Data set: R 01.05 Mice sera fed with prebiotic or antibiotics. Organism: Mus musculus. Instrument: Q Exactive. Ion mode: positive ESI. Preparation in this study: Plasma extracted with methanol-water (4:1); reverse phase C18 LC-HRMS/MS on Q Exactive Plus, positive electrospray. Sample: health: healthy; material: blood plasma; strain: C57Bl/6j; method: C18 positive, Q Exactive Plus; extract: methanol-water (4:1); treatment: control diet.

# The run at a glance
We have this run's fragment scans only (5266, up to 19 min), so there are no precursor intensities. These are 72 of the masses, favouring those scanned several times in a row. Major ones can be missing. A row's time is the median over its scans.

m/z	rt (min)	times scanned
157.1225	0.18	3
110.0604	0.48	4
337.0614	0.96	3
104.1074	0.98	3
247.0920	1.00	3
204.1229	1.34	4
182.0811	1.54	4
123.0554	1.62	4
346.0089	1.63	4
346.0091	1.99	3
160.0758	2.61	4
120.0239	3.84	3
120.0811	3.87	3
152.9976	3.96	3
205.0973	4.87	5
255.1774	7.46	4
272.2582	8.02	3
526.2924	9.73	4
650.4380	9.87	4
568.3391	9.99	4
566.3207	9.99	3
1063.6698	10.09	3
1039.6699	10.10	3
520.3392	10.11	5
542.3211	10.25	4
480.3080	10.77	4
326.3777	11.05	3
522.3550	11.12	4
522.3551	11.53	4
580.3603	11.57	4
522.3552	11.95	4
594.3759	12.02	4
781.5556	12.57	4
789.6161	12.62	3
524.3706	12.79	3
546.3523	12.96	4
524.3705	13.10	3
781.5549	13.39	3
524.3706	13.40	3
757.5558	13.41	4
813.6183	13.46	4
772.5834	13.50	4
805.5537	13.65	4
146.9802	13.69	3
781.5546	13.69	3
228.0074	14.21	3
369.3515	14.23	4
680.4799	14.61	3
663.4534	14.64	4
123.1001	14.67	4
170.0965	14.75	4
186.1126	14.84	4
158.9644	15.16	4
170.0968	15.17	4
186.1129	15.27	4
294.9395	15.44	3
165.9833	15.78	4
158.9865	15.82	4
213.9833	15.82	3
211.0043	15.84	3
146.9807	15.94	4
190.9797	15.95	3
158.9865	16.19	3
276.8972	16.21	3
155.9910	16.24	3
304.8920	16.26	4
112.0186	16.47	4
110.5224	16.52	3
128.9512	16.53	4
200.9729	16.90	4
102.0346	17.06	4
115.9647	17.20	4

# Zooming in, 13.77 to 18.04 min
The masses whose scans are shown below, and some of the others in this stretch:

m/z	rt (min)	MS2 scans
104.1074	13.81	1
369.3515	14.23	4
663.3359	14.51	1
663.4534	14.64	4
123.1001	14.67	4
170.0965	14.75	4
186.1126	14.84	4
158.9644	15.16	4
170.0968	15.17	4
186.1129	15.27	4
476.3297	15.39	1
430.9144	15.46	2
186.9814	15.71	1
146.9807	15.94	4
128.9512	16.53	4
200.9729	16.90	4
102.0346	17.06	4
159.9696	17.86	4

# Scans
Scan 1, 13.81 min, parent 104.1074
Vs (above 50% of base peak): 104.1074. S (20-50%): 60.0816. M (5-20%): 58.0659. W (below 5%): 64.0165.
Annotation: Likely Choline, C[N+](C)(C)CCO (C5H14NO, [M]+). Class: Organonitrogen compounds. A better scan would help confirm this.
Peaks: m/z 104.1074 C5H14NO+ (precursor) | m/z 60.0816 C3H10N+ protonated trimethylamine | m/z 58.0659 C3H8N+ dimethyliminium
Candidates for C5H14NO [M]+, with the chance of each: Choline, C[N+](C)(C)CCO, p=84% | none of these, p=16%

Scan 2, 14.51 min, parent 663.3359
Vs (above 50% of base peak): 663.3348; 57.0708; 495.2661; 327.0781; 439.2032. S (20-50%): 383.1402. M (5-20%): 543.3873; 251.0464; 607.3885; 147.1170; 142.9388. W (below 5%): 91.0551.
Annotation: Ion formula probably C31H47N6O10+. The call may need more than this one scan.
Peaks: m/z 663.3348 C31H47N6O10+ (precursor) | m/z 495.2661 C20H39N4O10+ | m/z 439.2032 C28H27N2O3+ | m/z 327.0781 C20H11N2O3+ | m/z 147.1170 C11H15+ | m/z 91.0551 C7H7+ | m/z 57.0708 C4H9+
Candidates for C31H46N6O10 [M+H]+, with the chance of each: CC(NC(=O)C1CCCN1C(=O)C(NC(=O)C(Cc1ccccc1)NC(=O)C(N)CCC(=O)O)C(C)O)C(=O)NC(C(=O)O)C(C)C (in silico), p=12% | none of these, p=88%

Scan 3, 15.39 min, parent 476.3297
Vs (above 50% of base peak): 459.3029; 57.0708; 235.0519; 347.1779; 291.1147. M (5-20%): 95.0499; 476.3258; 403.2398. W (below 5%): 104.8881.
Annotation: [M+NH4]+ of C28H43O3P; best candidate, uncertain: bis(2,4-ditert-butylphenyl) hydrogen phosphite, CC(C)(C)c1ccc(OP(O)Oc2ccc(C(C)(C)C)cc2C(C)(C)C)c(C(C)(C)C)c1. Class: Benzene and substituted derivatives.
Peaks: m/z 476.3258 C28H47NO3P+ (precursor) | m/z 459.3029 C28H44O3P+ (NH3 lost) | m/z 403.2398 C24H36O3P+ (C4H11N lost) | m/z 347.1779 C20H28O3P+ | m/z 291.1147 C16H20O3P+ | m/z 235.0519 C12H12O3P+ | m/z 57.0708 C4H9+
Candidates for C28H43O3P [M+NH4]+, with the chance of each: bis(2,4-ditert-butylphenyl) hydrogen phosphite, CC(C)(C)c1ccc(OP(O)Oc2ccc(C(C)(C)C)cc2C(C)(C)C)c(C(C)(C)C)c1, p=54% | none of these, p=46%

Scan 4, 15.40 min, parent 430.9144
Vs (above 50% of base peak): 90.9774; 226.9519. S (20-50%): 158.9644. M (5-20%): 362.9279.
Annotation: Likely salt cluster ion.

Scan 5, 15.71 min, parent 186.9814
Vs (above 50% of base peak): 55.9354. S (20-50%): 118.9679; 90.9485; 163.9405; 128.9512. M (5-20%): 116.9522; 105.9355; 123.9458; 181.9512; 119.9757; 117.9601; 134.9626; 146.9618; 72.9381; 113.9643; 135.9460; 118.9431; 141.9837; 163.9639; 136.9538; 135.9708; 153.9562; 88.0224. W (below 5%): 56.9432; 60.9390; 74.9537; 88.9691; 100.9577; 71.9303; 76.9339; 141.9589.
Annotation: Likely inorganic or metal-containing ion.

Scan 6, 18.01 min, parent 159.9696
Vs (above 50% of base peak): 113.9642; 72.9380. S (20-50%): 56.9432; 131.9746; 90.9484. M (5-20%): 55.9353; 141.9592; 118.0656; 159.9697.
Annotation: Likely inorganic or metal-containing ion.

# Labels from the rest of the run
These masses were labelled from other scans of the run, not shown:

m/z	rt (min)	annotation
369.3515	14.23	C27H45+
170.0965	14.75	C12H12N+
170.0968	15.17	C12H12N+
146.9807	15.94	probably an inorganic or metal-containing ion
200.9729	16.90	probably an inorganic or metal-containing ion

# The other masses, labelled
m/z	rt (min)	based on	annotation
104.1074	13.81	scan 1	likely Choline, C5H14NO [M]+
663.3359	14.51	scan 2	tentatively C31H47N6O10+
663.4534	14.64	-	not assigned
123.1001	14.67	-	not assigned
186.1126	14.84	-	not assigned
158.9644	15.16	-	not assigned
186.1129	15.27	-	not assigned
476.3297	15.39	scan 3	tentatively bis(2,4-ditert-butylphenyl) hydrogen phosphite, C28H43O3P [M+NH4]+, usually a lab contaminant
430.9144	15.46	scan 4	probably a salt cluster ion
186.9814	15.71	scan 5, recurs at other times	probably an inorganic or metal-containing ion (perhaps background, or a peak's tail)
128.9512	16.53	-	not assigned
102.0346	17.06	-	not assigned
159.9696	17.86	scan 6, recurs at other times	probably an inorganic or metal-containing ion (perhaps background, or a peak's tail)